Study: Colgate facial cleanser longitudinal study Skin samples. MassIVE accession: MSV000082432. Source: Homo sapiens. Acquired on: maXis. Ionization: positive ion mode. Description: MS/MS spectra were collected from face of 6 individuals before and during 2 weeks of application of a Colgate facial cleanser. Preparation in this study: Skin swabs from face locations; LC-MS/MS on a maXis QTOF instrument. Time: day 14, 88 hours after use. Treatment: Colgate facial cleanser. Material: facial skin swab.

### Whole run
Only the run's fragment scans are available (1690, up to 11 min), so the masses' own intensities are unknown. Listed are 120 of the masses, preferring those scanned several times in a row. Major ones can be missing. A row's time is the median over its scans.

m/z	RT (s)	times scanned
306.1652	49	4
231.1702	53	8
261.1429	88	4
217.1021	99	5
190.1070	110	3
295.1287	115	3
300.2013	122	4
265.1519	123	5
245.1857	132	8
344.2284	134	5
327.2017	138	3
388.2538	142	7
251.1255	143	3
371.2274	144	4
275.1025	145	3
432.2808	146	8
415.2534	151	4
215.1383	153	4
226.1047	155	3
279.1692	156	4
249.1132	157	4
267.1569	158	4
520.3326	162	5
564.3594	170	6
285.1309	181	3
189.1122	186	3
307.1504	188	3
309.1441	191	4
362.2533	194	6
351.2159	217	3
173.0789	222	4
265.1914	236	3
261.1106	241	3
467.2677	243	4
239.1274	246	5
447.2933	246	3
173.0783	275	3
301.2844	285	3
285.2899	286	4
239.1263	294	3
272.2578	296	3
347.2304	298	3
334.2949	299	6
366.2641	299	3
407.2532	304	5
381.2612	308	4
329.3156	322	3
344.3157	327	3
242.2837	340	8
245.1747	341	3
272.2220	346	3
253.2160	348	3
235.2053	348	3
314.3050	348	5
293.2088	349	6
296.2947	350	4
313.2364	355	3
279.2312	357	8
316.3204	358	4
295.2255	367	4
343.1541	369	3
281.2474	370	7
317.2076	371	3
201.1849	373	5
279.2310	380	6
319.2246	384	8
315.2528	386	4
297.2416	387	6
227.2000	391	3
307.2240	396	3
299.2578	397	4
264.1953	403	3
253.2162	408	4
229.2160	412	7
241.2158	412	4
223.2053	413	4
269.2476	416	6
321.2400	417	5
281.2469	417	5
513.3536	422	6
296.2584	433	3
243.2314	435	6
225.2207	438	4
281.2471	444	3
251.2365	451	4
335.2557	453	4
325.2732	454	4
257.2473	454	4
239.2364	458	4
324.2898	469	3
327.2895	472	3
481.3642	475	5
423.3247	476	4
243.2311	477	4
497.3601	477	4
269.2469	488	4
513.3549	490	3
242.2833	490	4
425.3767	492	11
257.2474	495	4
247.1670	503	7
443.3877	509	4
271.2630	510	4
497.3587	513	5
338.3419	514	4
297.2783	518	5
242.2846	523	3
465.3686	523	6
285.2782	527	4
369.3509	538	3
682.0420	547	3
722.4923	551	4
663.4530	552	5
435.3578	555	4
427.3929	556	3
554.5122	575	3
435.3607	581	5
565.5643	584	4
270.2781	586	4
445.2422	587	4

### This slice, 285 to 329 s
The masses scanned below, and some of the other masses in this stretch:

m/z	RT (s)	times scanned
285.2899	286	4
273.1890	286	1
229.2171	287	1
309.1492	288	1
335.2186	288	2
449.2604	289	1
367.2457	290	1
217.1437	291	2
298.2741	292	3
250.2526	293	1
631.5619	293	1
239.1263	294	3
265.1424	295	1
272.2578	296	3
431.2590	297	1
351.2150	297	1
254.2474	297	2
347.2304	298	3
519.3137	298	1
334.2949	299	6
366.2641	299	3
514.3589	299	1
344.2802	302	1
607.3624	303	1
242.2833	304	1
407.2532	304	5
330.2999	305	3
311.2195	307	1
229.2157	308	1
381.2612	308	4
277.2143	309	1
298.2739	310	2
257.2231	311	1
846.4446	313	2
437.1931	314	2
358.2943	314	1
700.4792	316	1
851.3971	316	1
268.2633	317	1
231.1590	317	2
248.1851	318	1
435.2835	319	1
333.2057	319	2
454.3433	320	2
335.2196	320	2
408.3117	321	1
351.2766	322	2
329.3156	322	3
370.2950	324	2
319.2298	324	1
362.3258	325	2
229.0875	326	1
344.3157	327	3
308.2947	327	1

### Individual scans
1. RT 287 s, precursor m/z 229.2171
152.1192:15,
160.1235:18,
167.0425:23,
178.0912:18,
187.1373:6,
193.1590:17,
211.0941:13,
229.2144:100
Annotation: Tentative composition C14H29O2+. This scan alone may not settle the call.

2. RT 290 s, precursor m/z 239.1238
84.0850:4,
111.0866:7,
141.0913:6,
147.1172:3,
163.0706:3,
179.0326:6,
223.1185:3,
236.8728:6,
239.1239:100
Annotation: Tentative composition C11H20NaO4+. This scan alone may not settle the call.

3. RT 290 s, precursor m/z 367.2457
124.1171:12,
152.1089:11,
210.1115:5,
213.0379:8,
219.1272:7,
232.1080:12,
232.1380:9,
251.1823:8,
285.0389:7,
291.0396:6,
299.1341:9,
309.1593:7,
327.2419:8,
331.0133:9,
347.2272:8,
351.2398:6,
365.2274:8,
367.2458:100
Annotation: Tentative composition C21H35O5+. This scan alone may not settle the call.

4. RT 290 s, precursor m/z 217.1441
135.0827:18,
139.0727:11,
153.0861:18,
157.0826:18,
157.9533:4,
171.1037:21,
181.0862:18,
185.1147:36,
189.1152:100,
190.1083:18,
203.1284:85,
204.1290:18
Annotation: Ion formula C11H21O4+; adduct and structure open. This scan alone may not settle the call. Some main peaks are unassigned, so the spectrum may be mixed.

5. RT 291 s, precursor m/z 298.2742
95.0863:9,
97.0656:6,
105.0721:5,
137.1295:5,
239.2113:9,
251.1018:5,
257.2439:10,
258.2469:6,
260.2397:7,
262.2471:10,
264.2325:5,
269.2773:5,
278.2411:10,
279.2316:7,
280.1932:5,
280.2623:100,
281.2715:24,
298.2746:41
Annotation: Likely formula C18H35NO2 ([M+H]+, ion C18H36NO2+). Estimated probability 0.90.
Annotated peaks: m/z 95.0863 C7H11+ | m/z 97.0656 C6H9O+ | m/z 264.2325 C17H30NO+ | m/z 280.2623 C18H34NO+ (loss of H2O) | m/z 298.2746 C18H36NO2+ (precursor)

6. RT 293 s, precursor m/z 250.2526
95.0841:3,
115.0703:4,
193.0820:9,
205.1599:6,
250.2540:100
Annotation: Ion formula C17H32N+; adduct and structure open. This scan alone may not settle the call.

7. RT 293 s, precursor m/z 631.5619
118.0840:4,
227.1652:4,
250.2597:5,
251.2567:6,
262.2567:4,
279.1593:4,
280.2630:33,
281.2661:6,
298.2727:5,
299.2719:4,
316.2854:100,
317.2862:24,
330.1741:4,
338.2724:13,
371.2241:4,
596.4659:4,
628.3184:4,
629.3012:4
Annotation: Tentative composition C36H75N2O6+. Estimated probability 0.61.
Annotated peaks: m/z 280.2630 C18H34NO+ | m/z 298.2727 C18H36NO2+ | m/z 316.2854 C18H38NO3+

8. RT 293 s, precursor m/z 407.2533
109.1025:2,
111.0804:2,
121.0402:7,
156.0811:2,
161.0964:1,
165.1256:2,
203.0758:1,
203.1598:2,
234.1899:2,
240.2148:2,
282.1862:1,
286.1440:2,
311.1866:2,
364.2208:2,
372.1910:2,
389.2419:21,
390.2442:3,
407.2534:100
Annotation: Tentative composition C22H35N2O5+. Estimated probability 0.58.
Annotated peaks: m/z 111.0804 C7H11O+ | m/z 121.0402 C6H5N2O+ | m/z 156.0811 C11H10N+ | m/z 161.0964 C11H13O+ | m/z 282.1862 C19H24NO+ | m/z 311.1866 C17H27O5+ (loss of C5H8N2) | m/z 389.2419 C22H33N2O4+ (loss of H2O) | m/z 407.2534 C22H35N2O5+ (precursor)

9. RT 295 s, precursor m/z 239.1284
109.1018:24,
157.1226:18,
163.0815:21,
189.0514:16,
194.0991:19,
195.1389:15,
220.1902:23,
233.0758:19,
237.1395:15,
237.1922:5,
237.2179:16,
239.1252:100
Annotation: Tentative composition C13H19O4+. This scan alone may not settle the call.

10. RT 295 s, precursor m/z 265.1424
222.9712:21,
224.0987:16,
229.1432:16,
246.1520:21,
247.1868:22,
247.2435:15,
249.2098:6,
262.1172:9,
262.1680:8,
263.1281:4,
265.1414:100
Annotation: Ion formula C15H21O4+; adduct and structure open. This scan alone may not settle the call.

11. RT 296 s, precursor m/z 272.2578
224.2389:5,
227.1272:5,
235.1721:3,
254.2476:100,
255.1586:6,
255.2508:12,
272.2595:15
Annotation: Likely formula C16H33NO2 ([M+H]+, ion C16H34NO2+). This scan alone may not settle the call. Estimated probability 0.72.
Annotated peaks: m/z 254.2476 C16H32NO+ (loss of H2O) | m/z 272.2595 C16H34NO2+ (precursor)

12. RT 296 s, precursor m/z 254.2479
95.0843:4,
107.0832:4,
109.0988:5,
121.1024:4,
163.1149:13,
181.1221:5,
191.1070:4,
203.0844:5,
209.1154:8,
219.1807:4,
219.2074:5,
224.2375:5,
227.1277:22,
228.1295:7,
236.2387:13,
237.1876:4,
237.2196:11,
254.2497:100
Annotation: Ion formula C16H32NO+; adduct and structure open.

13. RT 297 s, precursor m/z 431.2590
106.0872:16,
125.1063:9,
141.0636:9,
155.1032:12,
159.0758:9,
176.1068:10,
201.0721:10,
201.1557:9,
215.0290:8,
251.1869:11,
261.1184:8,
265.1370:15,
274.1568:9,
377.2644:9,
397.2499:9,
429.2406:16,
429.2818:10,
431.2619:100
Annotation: Ion formula C20H40NaO8+; adduct and structure open. Another ion of the same compound would help confirm this.

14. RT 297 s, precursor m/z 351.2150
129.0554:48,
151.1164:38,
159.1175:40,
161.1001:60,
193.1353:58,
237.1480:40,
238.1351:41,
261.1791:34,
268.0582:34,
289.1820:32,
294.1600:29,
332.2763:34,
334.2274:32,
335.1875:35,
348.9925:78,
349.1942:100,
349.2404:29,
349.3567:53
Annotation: Tentative composition C20H31O5+. This scan alone may not settle the call.

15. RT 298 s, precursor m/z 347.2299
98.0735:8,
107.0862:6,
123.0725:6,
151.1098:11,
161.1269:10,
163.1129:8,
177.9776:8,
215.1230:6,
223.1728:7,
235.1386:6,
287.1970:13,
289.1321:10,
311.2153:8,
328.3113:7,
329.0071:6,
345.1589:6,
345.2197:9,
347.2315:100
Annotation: Tentative composition C20H31N2O3+. This scan alone may not settle the call.

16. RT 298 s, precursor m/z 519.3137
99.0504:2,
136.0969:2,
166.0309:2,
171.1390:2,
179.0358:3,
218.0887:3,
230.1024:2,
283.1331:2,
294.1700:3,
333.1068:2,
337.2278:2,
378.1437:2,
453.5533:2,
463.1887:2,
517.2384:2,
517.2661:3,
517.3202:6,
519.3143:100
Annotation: Tentative composition C24H48NaO10+. Another ion of the same compound would help confirm this.

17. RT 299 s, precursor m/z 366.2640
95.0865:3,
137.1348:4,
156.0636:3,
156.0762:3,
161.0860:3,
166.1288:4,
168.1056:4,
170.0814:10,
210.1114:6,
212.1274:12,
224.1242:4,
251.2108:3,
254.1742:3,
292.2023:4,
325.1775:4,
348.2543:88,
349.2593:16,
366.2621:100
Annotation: Tentative composition C21H36NO4+. Estimated probability 0.61.
Annotated peaks: m/z 170.0814 C8H12NO3+ | m/z 210.1114 C11H16NO3+ | m/z 212.1274 C11H18NO3+ | m/z 348.2543 C21H34NO3+ (loss of H2O) | m/z 366.2621 C21H36NO4+ (precursor)

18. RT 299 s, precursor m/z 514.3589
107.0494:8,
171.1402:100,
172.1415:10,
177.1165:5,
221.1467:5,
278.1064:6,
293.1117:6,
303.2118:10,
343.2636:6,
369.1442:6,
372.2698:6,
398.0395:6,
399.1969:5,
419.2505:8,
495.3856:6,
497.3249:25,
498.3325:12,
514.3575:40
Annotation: Ion formula C24H52NO10+; adduct and structure open. This scan alone may not settle the call. Some main peaks are unassigned, so the spectrum may be mixed.

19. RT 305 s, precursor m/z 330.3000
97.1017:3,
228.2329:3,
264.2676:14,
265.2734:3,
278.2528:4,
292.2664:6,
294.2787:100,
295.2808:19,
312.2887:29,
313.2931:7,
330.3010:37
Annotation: Likely formula C19H39NO3 ([M+H]+, ion C19H40NO3+). Estimated probability 0.94.
Annotated peaks: m/z 264.2676 C18H34N+ | m/z 294.2787 C19H36NO+ (loss of 2 H2O) | m/z 312.2887 C19H38NO2+ (loss of H2O) | m/z 330.3010 C19H40NO3+ (precursor)

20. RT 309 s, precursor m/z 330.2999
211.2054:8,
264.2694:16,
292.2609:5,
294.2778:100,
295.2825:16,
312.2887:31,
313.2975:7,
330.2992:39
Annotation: Likely formula C19H39NO3 ([M+H]+, ion C19H40NO3+). Estimated probability 0.94.
Annotated peaks: m/z 211.2054 C14H27O+ | m/z 264.2694 C18H34N+ | m/z 294.2778 C19H36NO+ (loss of 2 H2O) | m/z 312.2887 C19H38NO2+ (loss of H2O) | m/z 330.2992 C19H40NO3+ (precursor)

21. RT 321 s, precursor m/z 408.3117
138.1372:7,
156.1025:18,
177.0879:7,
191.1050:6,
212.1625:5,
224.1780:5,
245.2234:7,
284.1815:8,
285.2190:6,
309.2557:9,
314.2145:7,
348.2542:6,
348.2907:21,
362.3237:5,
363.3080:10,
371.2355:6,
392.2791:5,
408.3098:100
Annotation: Tentative composition C24H42NO4+.

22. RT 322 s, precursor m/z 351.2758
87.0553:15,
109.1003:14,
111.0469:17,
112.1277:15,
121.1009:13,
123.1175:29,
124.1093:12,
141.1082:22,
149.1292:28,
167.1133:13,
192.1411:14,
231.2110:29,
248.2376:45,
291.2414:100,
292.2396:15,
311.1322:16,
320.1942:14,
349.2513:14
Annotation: By mass alone: 123.1175 C9H15+, 121.1009 C9H13+, 87.0553 C3H7N2O+.

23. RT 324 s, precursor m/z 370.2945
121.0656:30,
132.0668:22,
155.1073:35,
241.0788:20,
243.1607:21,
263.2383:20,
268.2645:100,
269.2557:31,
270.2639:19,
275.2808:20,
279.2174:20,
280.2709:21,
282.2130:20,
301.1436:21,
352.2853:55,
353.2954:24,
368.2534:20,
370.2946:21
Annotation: Ion formula C21H40NO4+; adduct and structure open. Estimated probability 0.90.
Annotated peaks: m/z 121.0656 C8H9O+ | m/z 155.1073 C9H15O2+ | m/z 243.1607 C13H23O4+ | m/z 263.2383 C18H31O+ | m/z 268.2645 C17H34NO+ | m/z 352.2853 C21H38NO3+ (loss of H2O) | m/z 370.2946 C21H40NO4+ (precursor)

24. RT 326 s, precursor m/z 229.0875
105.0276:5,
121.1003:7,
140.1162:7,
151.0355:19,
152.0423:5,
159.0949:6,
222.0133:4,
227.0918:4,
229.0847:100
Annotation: Ion formula C14H13O3+; adduct and structure open. This scan alone may not settle the call.

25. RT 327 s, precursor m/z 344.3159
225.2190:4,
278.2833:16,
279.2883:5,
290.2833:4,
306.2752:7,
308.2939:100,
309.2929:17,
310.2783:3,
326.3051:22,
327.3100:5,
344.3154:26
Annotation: Likely formula C20H41NO3 ([M+H]+, ion C20H42NO3+). Estimated probability 0.97.
Annotated peaks: m/z 278.2833 C19H36N+ | m/z 290.2833 C20H36N+ (loss of 3 H2O) | m/z 308.2939 C20H38NO+ (loss of 2 H2O) | m/z 326.3051 C20H40NO2+ (loss of H2O) | m/z 344.3154 C20H42NO3+ (precursor)

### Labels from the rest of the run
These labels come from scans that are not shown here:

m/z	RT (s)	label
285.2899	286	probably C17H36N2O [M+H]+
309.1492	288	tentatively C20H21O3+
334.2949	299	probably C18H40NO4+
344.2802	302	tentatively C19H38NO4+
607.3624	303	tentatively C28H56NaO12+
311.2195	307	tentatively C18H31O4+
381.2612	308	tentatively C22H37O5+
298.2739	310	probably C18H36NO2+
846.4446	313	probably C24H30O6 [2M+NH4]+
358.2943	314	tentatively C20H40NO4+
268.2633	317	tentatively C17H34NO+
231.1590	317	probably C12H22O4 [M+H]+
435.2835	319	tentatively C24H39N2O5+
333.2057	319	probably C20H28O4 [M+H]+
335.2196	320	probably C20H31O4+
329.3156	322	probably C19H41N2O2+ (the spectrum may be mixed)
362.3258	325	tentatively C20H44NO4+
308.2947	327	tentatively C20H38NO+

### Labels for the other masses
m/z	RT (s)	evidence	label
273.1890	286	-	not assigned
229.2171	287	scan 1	tentatively C14H29O2+
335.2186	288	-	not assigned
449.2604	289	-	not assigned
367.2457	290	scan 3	tentatively C21H35O5+
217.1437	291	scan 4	probably C11H21O4+ (the spectrum may be mixed)
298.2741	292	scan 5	probably C18H35NO2 [M+H]+
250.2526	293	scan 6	probably C17H32N+
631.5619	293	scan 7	tentatively C36H75N2O6+
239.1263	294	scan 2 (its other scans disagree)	tentatively C11H20NaO4+
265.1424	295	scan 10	probably C15H21O4+
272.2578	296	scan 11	probably C16H33NO2 [M+H]+
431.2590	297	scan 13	probably C20H40NaO8+
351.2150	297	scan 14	tentatively C20H31O5+
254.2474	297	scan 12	probably C16H32NO+
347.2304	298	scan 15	tentatively C20H31N2O3+
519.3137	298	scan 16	tentatively C24H48NaO10+
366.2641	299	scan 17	tentatively C21H36NO4+
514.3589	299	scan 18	probably C24H52NO10+ (the spectrum may be mixed)
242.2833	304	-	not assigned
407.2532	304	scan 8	tentatively C22H35N2O5+
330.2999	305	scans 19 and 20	probably C19H39NO3 [M+H]+
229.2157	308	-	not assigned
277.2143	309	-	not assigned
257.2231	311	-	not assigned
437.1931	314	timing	probably [M+Na]+ of the molecule that gives 846.4446 (C24H30O6)
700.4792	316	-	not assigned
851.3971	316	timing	probably [2M+Na]+ of the molecule that gives 846.4446 (C24H30O6)
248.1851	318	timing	probably [M+NH4]+ of the molecule that gives 231.1590 (C12H22O4)
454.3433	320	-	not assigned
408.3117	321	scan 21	tentatively C24H42NO4+
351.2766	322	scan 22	not assigned
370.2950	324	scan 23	C21H40NO4+
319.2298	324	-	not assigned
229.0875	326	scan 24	probably C14H13O3+
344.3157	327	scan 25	probably C20H41NO3 [M+H]+

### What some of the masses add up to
- At 313 s, 3 masses probably come from one molecule, C24H30O6: 846.4446 [2M+NH4]+, 437.1931 [M+Na]+ and 851.3971 [2M+Na]+.
- At 317 s, 2 masses probably come from one molecule, C12H22O4: 231.1590 [M+H]+ and 248.1851 [M+NH4]+.